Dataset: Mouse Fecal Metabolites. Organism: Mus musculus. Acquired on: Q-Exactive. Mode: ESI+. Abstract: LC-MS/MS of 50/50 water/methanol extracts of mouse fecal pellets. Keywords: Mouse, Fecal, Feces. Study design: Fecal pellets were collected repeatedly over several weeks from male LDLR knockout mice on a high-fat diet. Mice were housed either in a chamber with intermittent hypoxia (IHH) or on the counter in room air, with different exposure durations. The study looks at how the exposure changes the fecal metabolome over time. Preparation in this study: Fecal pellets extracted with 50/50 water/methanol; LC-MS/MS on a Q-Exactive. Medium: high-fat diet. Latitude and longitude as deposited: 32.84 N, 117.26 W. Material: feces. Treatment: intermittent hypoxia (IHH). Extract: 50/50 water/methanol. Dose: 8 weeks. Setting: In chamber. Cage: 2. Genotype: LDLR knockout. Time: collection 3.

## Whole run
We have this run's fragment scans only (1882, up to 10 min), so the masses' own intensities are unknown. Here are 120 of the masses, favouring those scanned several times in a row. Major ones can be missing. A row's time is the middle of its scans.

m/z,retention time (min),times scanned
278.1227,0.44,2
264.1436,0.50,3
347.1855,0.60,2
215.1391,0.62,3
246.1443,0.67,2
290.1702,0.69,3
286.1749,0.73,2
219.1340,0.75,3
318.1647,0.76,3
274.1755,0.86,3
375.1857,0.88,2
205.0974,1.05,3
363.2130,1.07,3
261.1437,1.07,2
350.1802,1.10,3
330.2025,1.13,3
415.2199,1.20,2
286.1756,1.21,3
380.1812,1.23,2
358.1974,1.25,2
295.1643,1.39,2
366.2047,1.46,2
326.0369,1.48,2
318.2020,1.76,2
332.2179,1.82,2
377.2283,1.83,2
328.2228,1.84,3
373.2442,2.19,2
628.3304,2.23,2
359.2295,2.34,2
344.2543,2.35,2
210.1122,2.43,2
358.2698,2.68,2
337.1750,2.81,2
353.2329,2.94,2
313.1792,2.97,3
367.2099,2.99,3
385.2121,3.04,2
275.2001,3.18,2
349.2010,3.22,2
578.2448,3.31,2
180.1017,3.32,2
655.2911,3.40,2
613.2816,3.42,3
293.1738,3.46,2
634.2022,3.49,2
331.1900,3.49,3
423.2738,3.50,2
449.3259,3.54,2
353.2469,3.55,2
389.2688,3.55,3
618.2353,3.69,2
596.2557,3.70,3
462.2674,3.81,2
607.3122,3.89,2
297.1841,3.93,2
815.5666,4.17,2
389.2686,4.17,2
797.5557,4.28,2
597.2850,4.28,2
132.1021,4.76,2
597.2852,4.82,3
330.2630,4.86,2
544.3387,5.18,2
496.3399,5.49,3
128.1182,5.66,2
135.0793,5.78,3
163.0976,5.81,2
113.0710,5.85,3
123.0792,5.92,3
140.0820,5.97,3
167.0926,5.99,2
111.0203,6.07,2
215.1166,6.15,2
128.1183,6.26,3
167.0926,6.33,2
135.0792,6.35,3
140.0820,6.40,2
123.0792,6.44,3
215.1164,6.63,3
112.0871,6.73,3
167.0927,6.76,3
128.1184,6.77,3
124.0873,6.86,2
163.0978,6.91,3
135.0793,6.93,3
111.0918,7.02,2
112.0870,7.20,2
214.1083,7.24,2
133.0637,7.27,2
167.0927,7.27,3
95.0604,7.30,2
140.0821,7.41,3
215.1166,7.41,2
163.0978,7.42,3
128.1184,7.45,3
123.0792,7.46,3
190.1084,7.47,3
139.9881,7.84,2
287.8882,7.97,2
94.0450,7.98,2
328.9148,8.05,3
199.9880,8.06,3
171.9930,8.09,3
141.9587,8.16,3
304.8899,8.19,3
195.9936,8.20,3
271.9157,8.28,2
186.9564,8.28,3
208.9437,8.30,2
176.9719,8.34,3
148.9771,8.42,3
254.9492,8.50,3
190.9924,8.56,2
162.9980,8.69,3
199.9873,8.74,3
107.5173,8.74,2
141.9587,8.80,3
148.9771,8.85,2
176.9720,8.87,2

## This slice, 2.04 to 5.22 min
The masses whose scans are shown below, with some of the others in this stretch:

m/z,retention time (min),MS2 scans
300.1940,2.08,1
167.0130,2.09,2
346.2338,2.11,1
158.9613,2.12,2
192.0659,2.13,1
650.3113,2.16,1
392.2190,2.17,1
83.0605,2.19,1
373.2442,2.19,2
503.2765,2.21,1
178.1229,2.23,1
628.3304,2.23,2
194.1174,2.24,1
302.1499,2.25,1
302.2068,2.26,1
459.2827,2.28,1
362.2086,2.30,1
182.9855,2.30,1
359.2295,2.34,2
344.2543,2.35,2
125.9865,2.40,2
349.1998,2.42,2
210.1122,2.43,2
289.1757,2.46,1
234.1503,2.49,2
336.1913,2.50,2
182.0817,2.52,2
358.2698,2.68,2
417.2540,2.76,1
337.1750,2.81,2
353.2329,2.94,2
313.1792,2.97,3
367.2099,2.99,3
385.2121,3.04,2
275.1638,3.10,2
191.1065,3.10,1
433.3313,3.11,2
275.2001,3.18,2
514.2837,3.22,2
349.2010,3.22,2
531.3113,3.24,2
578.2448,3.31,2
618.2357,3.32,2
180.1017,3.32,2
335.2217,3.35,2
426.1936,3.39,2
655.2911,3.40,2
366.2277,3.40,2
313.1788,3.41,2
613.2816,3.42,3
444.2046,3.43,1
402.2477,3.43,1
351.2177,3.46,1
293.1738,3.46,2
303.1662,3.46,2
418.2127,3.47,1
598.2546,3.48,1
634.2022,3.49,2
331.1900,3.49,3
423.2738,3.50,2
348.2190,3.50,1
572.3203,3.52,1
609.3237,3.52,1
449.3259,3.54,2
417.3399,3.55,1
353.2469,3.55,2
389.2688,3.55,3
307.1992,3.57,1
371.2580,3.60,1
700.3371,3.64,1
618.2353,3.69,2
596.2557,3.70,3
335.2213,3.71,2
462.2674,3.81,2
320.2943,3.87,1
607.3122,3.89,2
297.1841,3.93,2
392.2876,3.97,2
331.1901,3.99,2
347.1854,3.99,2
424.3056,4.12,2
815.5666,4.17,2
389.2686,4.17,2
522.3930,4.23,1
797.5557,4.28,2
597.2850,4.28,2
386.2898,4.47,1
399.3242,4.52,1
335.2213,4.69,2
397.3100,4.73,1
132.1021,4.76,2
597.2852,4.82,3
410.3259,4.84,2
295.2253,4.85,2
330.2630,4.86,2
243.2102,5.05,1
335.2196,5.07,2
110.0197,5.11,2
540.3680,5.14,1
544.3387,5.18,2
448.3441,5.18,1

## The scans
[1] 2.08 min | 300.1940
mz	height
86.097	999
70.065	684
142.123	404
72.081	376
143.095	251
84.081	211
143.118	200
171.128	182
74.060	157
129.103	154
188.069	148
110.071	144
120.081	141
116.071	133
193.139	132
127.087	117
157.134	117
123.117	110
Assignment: Best ion formula, uncertain: C14H26N3O4+. This spectrum alone may not be enough to confirm it.
Fragment ions: 157.134: C8H17N2O+; 143.118: C7H15N2O+; 142.123: C8H16NO+; 129.103: C6H13N2O+; 127.087: C6H11N2O+; 123.117: C9H15+; 120.081: C8H10N+; 116.071: C5H10NO2+; 110.071: C5H8N3+; 86.097: C5H12N+; 84.081: C5H10N+; 74.060: C3H8NO+; 72.081: C4H10N+; 70.065: C4H8N+

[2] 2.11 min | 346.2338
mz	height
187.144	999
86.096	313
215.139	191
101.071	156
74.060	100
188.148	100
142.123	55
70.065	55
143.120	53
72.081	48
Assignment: Ion C16H32N3O5+, likely [M+H]+ of C16H31N3O5; structure open. Likely class: Polypeptides.
Fragment ions: 215.139: C10H19N2O3+; 187.144: C9H19N2O2+; 142.123: C8H16NO+; 101.071: C4H9N2O+; 86.096: C5H12N+; 74.060: C3H8NO+; 72.081: C4H10N+; 70.065: C4H8N+
Ranked candidates for C16H31N3O5 [M+H]+: 0.13 Thr-Ile-Ile, CCC(C)C(NC(=O)C(NC(=O)C(N)C(C)O)C(C)CC)C(=O)O; 0.07 Thr-Ile-Leu, CCC(C)C(NC(=O)C(N)C(C)O)C(=O)NC(CC(C)C)C(=O)O; 0.05 Thr-Leu-Ile, CCC(C)C(NC(=O)C(CC(C)C)NC(=O)C(N)C(C)O)C(=O)O; 0.75 none of these

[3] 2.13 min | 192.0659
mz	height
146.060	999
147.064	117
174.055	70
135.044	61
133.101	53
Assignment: [M+H]+ of C10H9NO3, probably (2-oxo-2,3-dihydro-1H-indol-3-yl)acetic acid, O=C(O)CC1C(O)=Nc2ccccc21. Likely class: Indoles and derivatives.
Fragment ions: 174.055: C10H8NO2+; 146.060: C9H8NO+; 135.044: C8H7O2+
Ranked candidates for C10H9NO3 [M+H]+: 0.77 (2-oxo-2,3-dihydro-1H-indol-3-yl)acetic acid, O=C(O)CC1C(O)=Nc2ccccc21; 0.03 4-hydroxy-1,2-dihydroquinoline-2-carboxylic acid, O=C(O)C1C=C(O)c2ccccc2N1; 0.20 none of these

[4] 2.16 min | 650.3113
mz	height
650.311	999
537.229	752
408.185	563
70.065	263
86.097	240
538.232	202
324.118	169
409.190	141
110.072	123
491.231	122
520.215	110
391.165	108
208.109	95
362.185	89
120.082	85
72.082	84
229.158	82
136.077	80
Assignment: Ion C27H45N7NaO10+, likely [M+Na]+ of C27H45N7O10; structure open. Likely class: Carboxylic acids and derivatives. Another ion of the same compound would help confirm this.
Fragment ions: 650.311: precursor; 362.185: C20H25N3NaO2+; 86.097: C5H12N+; 72.082: C4H10N+; 70.065: C4H8N+

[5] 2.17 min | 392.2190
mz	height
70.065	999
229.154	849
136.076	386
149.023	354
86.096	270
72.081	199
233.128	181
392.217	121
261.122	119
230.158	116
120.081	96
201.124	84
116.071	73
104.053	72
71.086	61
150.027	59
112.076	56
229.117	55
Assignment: Tentatively Tyr-Pro-Ile, CCC(C)C(NC(=O)C1CCCN1C(=O)C(N)Cc1ccc(O)cc1)C(=O)O or a related isomer (C20H29N3O5, [M+H]+).
Fragment ions: 392.217: precursor; 261.122: C14H17N2O3+; 233.128: C13H17N2O2+; 229.154: C11H21N2O3+; 229.117: C10H17N2O4+; 201.124: C9H17N2O3+; 149.023: C8H5O3+; 136.076: C8H10NO+; 120.081: C8H10N+; 116.071: C5H10NO2+; 112.076: C6H10NO+; 86.096: C5H12N+; 72.081: C4H10N+; 71.086: C5H11+; 70.065: C4H8N+

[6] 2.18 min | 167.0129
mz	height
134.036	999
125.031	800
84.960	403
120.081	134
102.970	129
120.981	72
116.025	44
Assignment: Probably not a sample metabolite as such: calcium adduct ion, CaC5H7N2O2+. This scan alone may not settle the call.

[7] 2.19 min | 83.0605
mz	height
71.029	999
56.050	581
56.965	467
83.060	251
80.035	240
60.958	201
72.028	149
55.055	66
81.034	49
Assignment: Composition C4H7N2+; not identified further. This scan alone may not settle the call. Some main peaks are unassigned, so the spectrum may be mixed.

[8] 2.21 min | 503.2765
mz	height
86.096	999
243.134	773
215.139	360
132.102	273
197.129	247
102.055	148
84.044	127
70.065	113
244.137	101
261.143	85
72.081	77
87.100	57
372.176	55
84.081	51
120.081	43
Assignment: Small ions: 102.055 C4H8NO2+, 86.096 C5H12N+, 84.081 C5H10N+, 84.044 C4H6NO+, 72.081 C4H10N+, 70.065 C4H8N+.

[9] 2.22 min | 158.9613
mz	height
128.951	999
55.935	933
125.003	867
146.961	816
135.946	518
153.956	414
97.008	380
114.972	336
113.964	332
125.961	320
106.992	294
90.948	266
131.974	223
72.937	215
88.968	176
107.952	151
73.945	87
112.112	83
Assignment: Likely salt cluster ion.

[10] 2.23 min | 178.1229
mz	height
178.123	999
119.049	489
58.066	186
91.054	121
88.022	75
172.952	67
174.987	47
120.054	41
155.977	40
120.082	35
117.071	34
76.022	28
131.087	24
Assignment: Ion C11H16NO+, likely [M+H]+ of C11H15NO; structure open. This scan alone may not settle the call.
Fragment ions: 178.123: precursor; 119.049: C8H7O+; 117.071: C9H9+; 91.054: C7H7+; 58.066: C3H8N+

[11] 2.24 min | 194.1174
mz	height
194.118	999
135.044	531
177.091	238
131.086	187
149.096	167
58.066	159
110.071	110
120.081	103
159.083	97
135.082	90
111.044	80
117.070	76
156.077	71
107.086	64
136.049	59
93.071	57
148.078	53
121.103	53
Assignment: Ion C11H16NO2+, likely [M+H]+ of C11H15NO2; structure open.
Fragment ions: 194.118: precursor; 177.091: C11H13O2+; 149.096: C10H13O+; 135.044: C8H7O2+; 131.086: C10H11+; 120.081: C8H10N+; 117.070: C9H9+; 111.044: C6H7O2+; 107.086: C8H11+; 93.071: C7H9+; 58.066: C3H8N+

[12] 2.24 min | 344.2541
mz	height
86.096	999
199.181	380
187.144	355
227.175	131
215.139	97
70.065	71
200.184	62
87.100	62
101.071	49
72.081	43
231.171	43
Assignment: Ion C17H34N3O4+, likely [M+H]+ of C17H33N3O4; structure open.
Fragment ions: 231.171: C11H23N2O3+; 227.175: C12H23N2O2+; 215.139: C10H19N2O3+; 199.181: C11H23N2O+; 187.144: C9H19N2O2+; 101.071: C4H9N2O+; 86.096: C5H12N+; 72.081: C4H10N+; 70.065: C4H8N+
Ranked candidates for C17H33N3O4 [M+H]+: 0.05 Leu-Leu-Val, CC(C)CC(N)C(=O)NC(CC(C)C)C(=O)NC(C(=O)O)C(C)C; 0.03 Ile-Leu-Val, CCC(C)C(N)C(=O)NC(CC(C)C)C(=O)NC(C(=O)O)C(C)C; 0.03 Leu-Ile-Val, CCC(C)C(NC(=O)C(N)CC(C)C)C(=O)NC(C(=O)O)C(C)C; 0.89 none of these

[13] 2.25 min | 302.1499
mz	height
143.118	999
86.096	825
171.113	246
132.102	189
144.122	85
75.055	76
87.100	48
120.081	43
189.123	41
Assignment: Tentatively trp-pro, NC(Cc1c[nH]c2ccccc12)C(=O)N1CCCC1C(=O)O or a related isomer (C16H19N3O3, [M+H]+).
Fragment ions: 171.113: C8H15N2O2+; 143.118: C7H15N2O+; 132.102: C6H14NO2+; 120.081: C8H10N+; 86.096: C5H12N+; 75.055: C2H7N2O+

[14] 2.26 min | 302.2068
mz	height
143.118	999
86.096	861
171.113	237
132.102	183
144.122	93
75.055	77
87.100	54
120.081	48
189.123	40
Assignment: Ion C14H28N3O4+, likely [M+H]+ of C14H27N3O4; structure open.
Fragment ions: 189.123: C8H17N2O3+; 171.113: C8H15N2O2+; 143.118: C7H15N2O+; 132.102: C6H14NO2+; 120.081: C8H10N+; 86.096: C5H12N+; 75.055: C2H7N2O+
Ranked candidates for C14H27N3O4 [M+H]+: 0.17 Gly-Ile-Ile, CCC(C)C(NC(=O)C(NC(=O)CN)C(C)CC)C(=O)O; 0.05 Gly-Leu-Ile, CCC(C)C(NC(=O)C(CC(C)C)NC(=O)CN)C(=O)O; 0.04 Gly-Ile-Leu, CCC(C)C(NC(=O)CN)C(=O)NC(CC(C)C)C(=O)O; 0.74 none of these

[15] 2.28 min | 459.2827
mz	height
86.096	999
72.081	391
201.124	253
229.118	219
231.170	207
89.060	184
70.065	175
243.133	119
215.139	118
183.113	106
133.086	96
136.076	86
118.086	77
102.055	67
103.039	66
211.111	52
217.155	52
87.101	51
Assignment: Best ion formula, uncertain: C21H39N4O7+.
Fragment ions: 243.133: C11H19N2O4+; 231.170: C11H23N2O3+; 229.118: C10H17N2O4+; 217.155: C10H21N2O3+; 215.139: C10H19N2O3+; 211.111: C15H15O+; 201.124: C9H17N2O3+; 183.113: C9H15N2O2+; 136.076: C8H10NO+; 133.086: C6H13O3+; 118.086: C5H12NO2+; 103.039: C4H7O3+; 102.055: C4H8NO2+; 89.060: C4H9O2+; 86.096: C5H12N+; 72.081: C4H10N+; 70.065: C4H8N+

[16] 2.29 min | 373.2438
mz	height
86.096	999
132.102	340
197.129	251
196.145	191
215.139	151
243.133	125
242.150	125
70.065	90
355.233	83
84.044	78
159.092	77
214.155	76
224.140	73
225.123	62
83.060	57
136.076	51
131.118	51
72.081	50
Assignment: Tentatively Gln-Leu-Ile, CCC(C)C(NC(=O)C(CC(C)C)NC(=O)C(N)CCC(N)=O)C(=O)O or a related isomer (C17H32N4O5, [M+H]+). Likely class: Carboxylic acids and derivatives.
Fragment ions: 355.233: C17H31N4O4+; 243.133: C11H19N2O4+; 242.150: C11H20N3O3+; 225.123: C11H17N2O3+; 224.140: C11H18N3O2+; 215.139: C10H19N2O3+; 214.155: C10H20N3O2+; 197.129: C10H17N2O2+; 196.145: C10H18N3O+; 159.092: C10H11N2+; 136.076: C8H10NO+; 132.102: C6H14NO2+; 131.118: C6H15N2O+; 86.096: C5H12N+; 84.044: C4H6NO+; 83.060: C4H7N2+; 72.081: C4H10N+; 70.065: C4H8N+

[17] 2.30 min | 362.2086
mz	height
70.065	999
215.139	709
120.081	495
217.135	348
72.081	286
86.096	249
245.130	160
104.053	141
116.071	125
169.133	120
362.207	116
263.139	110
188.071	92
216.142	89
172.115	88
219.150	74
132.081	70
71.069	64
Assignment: Ion C19H28N3O4+, likely [M+H]+ of C19H27N3O4; structure open.
Fragment ions: 362.207: precursor; 263.139: C14H19N2O3+; 245.130: C14H17N2O2+; 219.150: C13H19N2O+; 215.139: C10H19N2O3+; 188.071: C11H10NO2+; 169.133: C9H17N2O+; 132.081: C9H10N+; 120.081: C8H10N+; 116.071: C5H10NO2+; 86.096: C5H12N+; 72.081: C4H10N+; 70.065: C4H8N+
Ranked candidates for C19H27N3O4 [M+H]+: 0.09 Pro-Phe-Val, CC(C)C(NC(=O)C(Cc1ccccc1)NC(=O)C1CCCN1)C(=O)O; 0.03 Phe-Pro-Val, CC(C)C(NC(=O)C1CCCN1C(=O)C(N)Cc1ccccc1)C(=O)O; 0.88 none of these

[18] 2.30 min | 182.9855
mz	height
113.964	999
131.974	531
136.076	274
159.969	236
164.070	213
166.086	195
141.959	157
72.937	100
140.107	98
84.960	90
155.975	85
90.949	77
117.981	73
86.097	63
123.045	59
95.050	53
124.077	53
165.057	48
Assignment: Probably not a sample metabolite as such: iron adduct ion, FeC5H7N2O2+.

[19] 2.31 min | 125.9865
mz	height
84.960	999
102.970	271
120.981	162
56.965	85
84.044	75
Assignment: Probably not a sample metabolite as such: calcium adduct ion, CaC3H4NO2+.

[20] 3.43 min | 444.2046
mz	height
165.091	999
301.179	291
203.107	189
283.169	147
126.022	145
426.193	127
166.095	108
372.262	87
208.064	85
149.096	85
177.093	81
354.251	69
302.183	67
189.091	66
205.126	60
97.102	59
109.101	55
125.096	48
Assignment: Precursor loses H2O to 426.193. Small ions: 109.101 C8H13+, 97.102 C7H13+.

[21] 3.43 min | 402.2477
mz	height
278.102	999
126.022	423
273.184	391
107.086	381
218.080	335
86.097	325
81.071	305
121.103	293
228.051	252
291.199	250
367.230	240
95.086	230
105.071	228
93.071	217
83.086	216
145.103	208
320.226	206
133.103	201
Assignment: Best ion formula, uncertain: C20H36NO7+. Another ion of the same compound would help confirm this.

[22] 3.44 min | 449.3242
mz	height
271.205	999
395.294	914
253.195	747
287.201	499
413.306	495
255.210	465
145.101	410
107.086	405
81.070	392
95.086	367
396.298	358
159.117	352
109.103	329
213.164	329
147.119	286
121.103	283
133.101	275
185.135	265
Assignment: Precursor loses 2 H2O to 413.306, 3 H2O to 395.294. Small ions: 159.117 C12H15+, 145.101 C11H13+, 133.101 C10H13+, 107.086 C8H11+, 95.086 C7H11+, 81.070 C6H9+.

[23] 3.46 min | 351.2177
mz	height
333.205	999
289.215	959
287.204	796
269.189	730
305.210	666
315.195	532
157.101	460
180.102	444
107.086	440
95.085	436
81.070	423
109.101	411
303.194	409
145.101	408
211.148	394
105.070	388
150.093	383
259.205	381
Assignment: Small ions: 157.101 C12H13+, 145.101 C11H13+, 109.101 C8H13+, 107.086 C8H11+, 105.070 C8H9+, 95.085 C7H11+, 81.070 C6H9+.

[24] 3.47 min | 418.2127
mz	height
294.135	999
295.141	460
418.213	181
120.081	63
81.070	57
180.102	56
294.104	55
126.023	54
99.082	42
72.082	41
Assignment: Small ions: 120.081 C8H10N+, 81.070 C6H9+.

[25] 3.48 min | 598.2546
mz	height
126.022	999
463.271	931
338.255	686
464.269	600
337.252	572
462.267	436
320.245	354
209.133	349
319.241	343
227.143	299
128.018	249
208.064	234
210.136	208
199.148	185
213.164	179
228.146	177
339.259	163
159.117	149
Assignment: Small ions: 159.117 C12H15+.

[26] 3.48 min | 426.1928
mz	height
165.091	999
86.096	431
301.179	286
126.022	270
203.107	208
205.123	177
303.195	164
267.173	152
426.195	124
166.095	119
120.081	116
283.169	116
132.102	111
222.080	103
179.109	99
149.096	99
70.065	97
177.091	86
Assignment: Best ion formula, uncertain: C21H32NO6S+.
Fragment ions: 426.195: precursor; 303.195: C19H27O3+; 301.179: C19H25O3+; 283.169: C19H23O2+; 267.173: C19H23O+; 222.080: C8H16NO4S+; 205.123: C13H17O2+; 203.107: C13H15O2+; 179.109: C8H19O2S+; 177.091: C11H13O2+; 165.091: C10H13O2+; 149.096: C10H13O+; 132.102: C6H14NO2+; 126.022: C2H8NO3S+; 120.081: C8H10N+; 86.096: C5H12N+; 70.065: C4H8N+

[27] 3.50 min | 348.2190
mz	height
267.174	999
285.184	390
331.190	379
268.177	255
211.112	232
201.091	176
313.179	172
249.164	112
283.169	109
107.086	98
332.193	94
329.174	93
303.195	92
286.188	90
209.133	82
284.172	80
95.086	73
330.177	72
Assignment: Best ion formula, uncertain: C20H30NO4+. This scan alone may not settle the call.
Fragment ions: 331.190: C20H27O4+; 313.179: C20H25O3+; 303.195: C19H27O3+; 285.184: C19H25O2+; 283.169: C19H23O2+; 267.174: C19H23O+; 249.164: C19H21+; 201.091: C13H13O2+; 107.086: C8H11+; 95.086: C7H11+
Ranked candidates for C20H26O4 [M+NH4]+: 0.08 15-Hydroxy-7-oxodehydroabietic acid, CC(C)(O)c1ccc2c(c1)C(=O)CC1C(C)(C(=O)O)CCCC21C; 0.03 C=C1C(=O)C23CCC4C(C)(C(=O)O)CCCC4(C)C2=CCC1(O)C3; 0.03 C=C1C(=O)C23CCC4C5(C)CCCC4(OC5=O)C2(C)CCC1(O)C3; 0.86 none of these

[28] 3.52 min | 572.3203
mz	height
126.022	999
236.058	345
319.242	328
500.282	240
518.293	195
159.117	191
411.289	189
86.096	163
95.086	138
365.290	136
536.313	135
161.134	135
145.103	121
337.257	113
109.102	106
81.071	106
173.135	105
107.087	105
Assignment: Ion C29H50NO8S+, likely [M+H]+ of C29H49NO8S; structure open. Likely class: Steroids and steroid derivatives.
Fragment ions: 518.293: C29H44NO5S+; 500.282: C29H42NO4S+; 411.289: C27H39O3+; 365.290: C19H41O6+; 236.058: C8H14NO5S+; 159.117: C12H15+; 126.022: C2H8NO3S+; 109.102: C8H13+; 107.087: C8H11+; 95.086: C7H11+; 86.096: C5H12N+; 81.071: C6H9+

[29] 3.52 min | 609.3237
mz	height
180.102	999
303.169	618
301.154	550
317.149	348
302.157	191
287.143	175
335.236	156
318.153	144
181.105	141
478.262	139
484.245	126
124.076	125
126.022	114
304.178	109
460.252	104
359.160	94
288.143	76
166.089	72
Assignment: Best ion formula, uncertain: C33H45N4O7+. This scan alone may not settle the call.
Fragment ions: 484.245: C26H34N3O6+; 460.252: C32H32N2O+•; 359.160: C19H23N2O5+; 335.236: C24H31O+; 317.149: C17H21N2O4+; 303.169: C17H23N2O3+; 301.154: C17H21N2O3+; 288.143: C13H22NO6+; 287.143: C21H19O+; 180.102: C10H14NO2+; 124.076: C7H10NO+

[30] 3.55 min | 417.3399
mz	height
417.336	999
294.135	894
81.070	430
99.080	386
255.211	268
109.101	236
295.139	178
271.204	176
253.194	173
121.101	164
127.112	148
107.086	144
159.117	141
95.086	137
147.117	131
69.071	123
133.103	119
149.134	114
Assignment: Small ions: 159.117 C12H15+, 147.117 C11H15+, 121.101 C9H13+, 109.101 C8H13+, 107.086 C8H11+, 95.086 C7H11+, 81.070 C6H9+, 69.071 C5H9+.

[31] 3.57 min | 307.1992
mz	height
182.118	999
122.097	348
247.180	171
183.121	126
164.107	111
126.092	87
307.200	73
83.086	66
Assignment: Best ion formula, uncertain: C17H27N2O3+.
Fragment ions: 307.200: precursor; 247.180: C15H23N2O+; 182.118: C10H16NO2+; 164.107: C10H14NO+; 126.092: C7H12NO+; 122.097: C8H12N+; 83.086: C6H11+

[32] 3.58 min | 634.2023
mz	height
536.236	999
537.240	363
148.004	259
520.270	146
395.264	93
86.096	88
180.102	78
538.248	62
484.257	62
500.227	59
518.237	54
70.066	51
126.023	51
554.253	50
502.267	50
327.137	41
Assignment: Small ions: 86.096 C5H12N+, 70.066 C4H8N+.

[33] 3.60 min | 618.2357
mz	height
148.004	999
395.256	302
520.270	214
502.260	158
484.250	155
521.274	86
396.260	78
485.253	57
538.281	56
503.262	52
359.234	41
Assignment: Tentatively 3-Sulfocholyltaurine, CC(CCC(=O)NCCS(=O)(=O)O)C1CCC2C3C(O)CC4CC(OS(=O)(=O)O)CCC4(C)C3CC(O)C12C or a related isomer (C26H45NO10S2, [M+Na]+). Likely class: Steroids and steroid derivatives.
Fragment ions: 538.281: C26H45NNaO7S+; 520.270: C26H43NNaO6S+
Ranked candidates for C26H45NO10S2 [M+Na]+: 0.14 3-Sulfocholyltaurine, CC(CCC(=O)NCCS(=O)(=O)O)C1CCC2C3C(O)CC4CC(OS(=O)(=O)O)CCC4(C)C3CC(O)C12C; 0.09 CC(CCC(=O)NCCS(=O)(=O)O)C1CCC2C3C(OS(=O)(=O)O)CC4CC(O)CCC4(C)C3CC(O)C12C; 0.07 CC(CCC(=O)NCCS(=O)(=O)O)C1CCC2C3C(OS(=O)(=O)O)C(O)C4CC(O)CCC4(C)C3CCC12C; 0.70 none of these

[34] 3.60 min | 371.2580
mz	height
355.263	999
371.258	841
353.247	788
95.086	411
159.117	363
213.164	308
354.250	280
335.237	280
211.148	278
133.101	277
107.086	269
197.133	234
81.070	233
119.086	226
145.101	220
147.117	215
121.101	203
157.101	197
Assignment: Composition C24H35O3+; not identified further. Likely class: Steroids and steroid derivatives.
Fragment ions: 371.258: precursor; 353.247: C24H33O2+; 335.237: C24H31O+; 213.164: C16H21+; 211.148: C16H19+; 197.133: C15H17+; 159.117: C12H15+; 157.101: C12H13+; 147.117: C11H15+; 145.101: C11H13+; 133.101: C10H13+; 121.101: C9H13+; 119.086: C9H11+; 107.086: C8H11+; 95.086: C7H11+; 81.070: C6H9+

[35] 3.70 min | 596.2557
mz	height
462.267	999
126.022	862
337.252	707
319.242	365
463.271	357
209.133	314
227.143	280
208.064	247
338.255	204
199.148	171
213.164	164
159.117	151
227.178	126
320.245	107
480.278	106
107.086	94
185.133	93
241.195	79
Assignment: Comes out with scan 33, and the two masses fit one molecule, C26H45NO10S2, as [M+Na]+ there and [M+H]+ here. Tentatively 3-Sulfocholyltaurine, CC(CCC(=O)NCCS(=O)(=O)O)C1CCC2C3C(O)CC4CC(OS(=O)(=O)O)CCC4(C)C3CC(O)C12C or a related isomer (C26H45NO10S2, [M+H]+). Likely class: Steroids and steroid derivatives.
Fragment ions: 337.252: C24H33O+; 319.242: C24H31+; 241.195: C18H25+; 227.178: C17H23+; 227.143: C16H19O+; 213.164: C16H21+; 209.133: C16H17+; 208.064: C7H14NO4S+; 199.148: C15H19+; 185.133: C14H17+; 159.117: C12H15+; 126.022: C2H8NO3S+; 107.086: C8H11+
Ranked candidates for C26H45NO10S2 [M+H]+: 0.40 3-Sulfocholyltaurine, CC(CCC(=O)NCCS(=O)(=O)O)C1CCC2C3C(O)CC4CC(OS(=O)(=O)O)CCC4(C)C3CC(O)C12C; 0.13 CC(CCC(=O)NCCS(=O)(=O)O)C1CCC2C3C(OS(=O)(=O)O)CC4CC(O)CCC4(C)C3CC(O)C12C; 0.06 CC(CCC(=O)NCCS(=O)(=O)O)C1CCC2C3C(OS(=O)(=O)O)C(O)C4CC(O)CCC4(C)C3CCC12C; 0.41 none of these

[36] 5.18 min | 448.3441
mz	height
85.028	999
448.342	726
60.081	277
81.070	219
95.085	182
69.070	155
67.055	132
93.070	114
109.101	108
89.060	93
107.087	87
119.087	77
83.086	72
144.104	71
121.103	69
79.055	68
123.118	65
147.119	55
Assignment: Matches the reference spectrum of CAR 20:4: C27H45NO4, ion [M+H]+. Compound class: acylcarnitine.
Fragment ions: 448.342: precursor; 109.101: C8H13+; 107.087: C8H11+; 95.085: C7H11+; 93.070: C7H9+; 85.028: C4H5O2+; 83.086: C6H11+; 81.070: C6H9+; 79.055: C6H7+; 69.070: C5H9+; 67.055: C5H7+; 60.081: C3H10N+

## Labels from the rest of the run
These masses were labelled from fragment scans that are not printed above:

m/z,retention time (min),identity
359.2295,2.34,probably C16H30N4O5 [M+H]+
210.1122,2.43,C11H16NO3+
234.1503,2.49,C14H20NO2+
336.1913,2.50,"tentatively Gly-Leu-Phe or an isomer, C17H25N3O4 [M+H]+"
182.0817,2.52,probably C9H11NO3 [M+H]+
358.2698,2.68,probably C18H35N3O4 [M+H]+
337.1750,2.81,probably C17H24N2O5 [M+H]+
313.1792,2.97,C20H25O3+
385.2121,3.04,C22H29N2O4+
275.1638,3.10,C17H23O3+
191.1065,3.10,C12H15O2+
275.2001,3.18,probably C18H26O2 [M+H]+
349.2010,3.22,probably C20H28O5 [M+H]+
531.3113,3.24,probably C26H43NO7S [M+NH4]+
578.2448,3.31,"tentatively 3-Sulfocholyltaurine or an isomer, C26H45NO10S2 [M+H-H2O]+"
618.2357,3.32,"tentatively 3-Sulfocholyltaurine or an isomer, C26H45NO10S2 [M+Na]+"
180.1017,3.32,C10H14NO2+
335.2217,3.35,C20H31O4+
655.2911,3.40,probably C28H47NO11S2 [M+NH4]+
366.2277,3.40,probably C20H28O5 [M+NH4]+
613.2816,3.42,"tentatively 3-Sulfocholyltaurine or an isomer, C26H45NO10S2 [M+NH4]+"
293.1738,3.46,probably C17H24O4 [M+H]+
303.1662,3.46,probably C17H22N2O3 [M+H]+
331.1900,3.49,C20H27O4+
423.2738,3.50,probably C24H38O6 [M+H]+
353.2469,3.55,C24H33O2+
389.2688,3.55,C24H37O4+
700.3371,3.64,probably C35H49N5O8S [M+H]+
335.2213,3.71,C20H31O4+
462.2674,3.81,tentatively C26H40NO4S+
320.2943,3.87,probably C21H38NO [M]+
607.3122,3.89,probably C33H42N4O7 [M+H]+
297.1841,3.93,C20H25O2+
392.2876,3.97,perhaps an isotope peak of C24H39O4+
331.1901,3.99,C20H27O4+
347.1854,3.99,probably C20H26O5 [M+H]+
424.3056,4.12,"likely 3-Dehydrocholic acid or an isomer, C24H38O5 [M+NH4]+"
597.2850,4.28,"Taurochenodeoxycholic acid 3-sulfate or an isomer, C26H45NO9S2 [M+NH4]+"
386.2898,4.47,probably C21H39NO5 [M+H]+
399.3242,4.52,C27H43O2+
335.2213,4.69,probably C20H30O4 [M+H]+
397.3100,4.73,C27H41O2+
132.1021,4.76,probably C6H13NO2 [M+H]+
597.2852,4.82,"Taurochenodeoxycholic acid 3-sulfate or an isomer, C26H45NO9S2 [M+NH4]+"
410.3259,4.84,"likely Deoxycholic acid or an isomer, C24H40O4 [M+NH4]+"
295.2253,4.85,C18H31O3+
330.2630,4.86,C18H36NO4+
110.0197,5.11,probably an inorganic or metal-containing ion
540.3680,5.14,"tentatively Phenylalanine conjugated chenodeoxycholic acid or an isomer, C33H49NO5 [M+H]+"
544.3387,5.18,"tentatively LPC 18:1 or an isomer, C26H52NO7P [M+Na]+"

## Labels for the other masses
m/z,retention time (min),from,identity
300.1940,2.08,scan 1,tentatively C14H26N3O4+
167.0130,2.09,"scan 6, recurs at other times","probably a calcium adduct ion (perhaps background, or a peak's tail)"
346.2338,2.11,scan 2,probably C16H31N3O5 [M+H]+
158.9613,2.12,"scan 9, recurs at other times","probably a salt cluster ion (perhaps background, or a peak's tail)"
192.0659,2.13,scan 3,"likely (2-oxo-2,3-dihydro-1H-indol-3-yl)acetic acid, C10H9NO3 [M+H]+"
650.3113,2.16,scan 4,probably C27H45N7O10 [M+Na]+
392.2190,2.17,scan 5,"tentatively Tyr-Pro-Ile or an isomer, C20H29N3O5 [M+H]+"
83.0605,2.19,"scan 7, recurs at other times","probably C4H7N2+ (the spectrum may be mixed) (perhaps background, or a peak's tail)"
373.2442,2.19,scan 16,"tentatively Gln-Leu-Ile or an isomer, C17H32N4O5 [M+H]+"
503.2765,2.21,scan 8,unknown
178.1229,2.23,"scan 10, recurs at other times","probably C11H15NO [M+H]+ (perhaps background, or a peak's tail)"
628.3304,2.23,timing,probably [M+H]+ of the molecule that gives 650.3113 (C27H45N7O10)
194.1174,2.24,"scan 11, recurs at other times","probably C11H15NO2 [M+H]+ (perhaps background, or a peak's tail)"
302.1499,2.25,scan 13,"tentatively trp-pro or an isomer, C16H19N3O3 [M+H]+"
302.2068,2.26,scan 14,probably C14H27N3O4 [M+H]+
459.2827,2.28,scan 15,tentatively C21H39N4O7+
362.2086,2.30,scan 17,probably C19H27N3O4 [M+H]+
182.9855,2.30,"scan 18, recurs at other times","probably an iron adduct ion (perhaps background, or a peak's tail)"
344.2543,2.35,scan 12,probably C17H33N3O4 [M+H]+
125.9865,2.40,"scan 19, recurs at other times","probably a calcium adduct ion (perhaps background, or a peak's tail)"
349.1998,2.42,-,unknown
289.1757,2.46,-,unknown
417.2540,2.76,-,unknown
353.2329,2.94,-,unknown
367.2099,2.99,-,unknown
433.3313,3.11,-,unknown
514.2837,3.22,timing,probably [M+H]+ of the molecule that gives 531.3113 (C26H43NO7S)
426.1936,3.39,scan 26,tentatively C21H32NO6S+
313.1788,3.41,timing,probably [M+H-2H2O]+ of the molecule that gives 366.2277 (C20H28O5)
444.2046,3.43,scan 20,unknown
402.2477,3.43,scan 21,tentatively C20H36NO7+
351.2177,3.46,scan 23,unknown
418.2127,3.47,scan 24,unknown
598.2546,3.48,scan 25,unknown
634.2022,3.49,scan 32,unknown
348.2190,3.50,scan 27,tentatively C20H30NO4+
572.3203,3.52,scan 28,probably C29H49NO8S [M+H]+
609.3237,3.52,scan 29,tentatively C33H45N4O7+
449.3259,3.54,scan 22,unknown
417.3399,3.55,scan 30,unknown
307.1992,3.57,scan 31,tentatively C17H27N2O3+
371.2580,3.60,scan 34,C24H35O3+
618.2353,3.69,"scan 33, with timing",probably [M+Na]+ of the molecule that gives 596.2557 (tentatively 3-Sulfocholyltaurine or an isomer)
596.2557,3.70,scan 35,"tentatively 3-Sulfocholyltaurine or an isomer, C26H45NO10S2 [M+H]+"
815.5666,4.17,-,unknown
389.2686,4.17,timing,probably [M+H-H2O]+ of the molecule that gives 424.3056 (likely 3-Dehydrocholic acid or an isomer)
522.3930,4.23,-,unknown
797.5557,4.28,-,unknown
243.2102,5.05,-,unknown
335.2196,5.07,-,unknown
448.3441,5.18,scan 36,"putatively CAR 20:4, C27H45NO4 [M+H]+"

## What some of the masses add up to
- At 2.16 min, 2 masses probably come from one molecule, C27H45N7O10: 650.3113 [M+Na]+ and 628.3304 [M+H]+.
- At 3.24 min, 2 masses probably come from one molecule, C26H43NO7S: 531.3113 [M+NH4]+ and 514.2837 [M+H]+.
- At 3.40 min, 2 masses probably come from one molecule, C20H28O5: 366.2277 [M+NH4]+ and 313.1788 [M+H-2H2O]+.
- At 3.70 min, 2 masses probably come from one molecule, tentatively 3-Sulfocholyltaurine or an isomer (C26H45NO10S2): 596.2557 [M+H]+ and 618.2353 [M+Na]+.
- At 4.12 min, 2 masses probably come from one molecule, likely 3-Dehydrocholic acid or an isomer (C24H38O5): 424.3056 [M+NH4]+ and 389.2686 [M+H-H2O]+.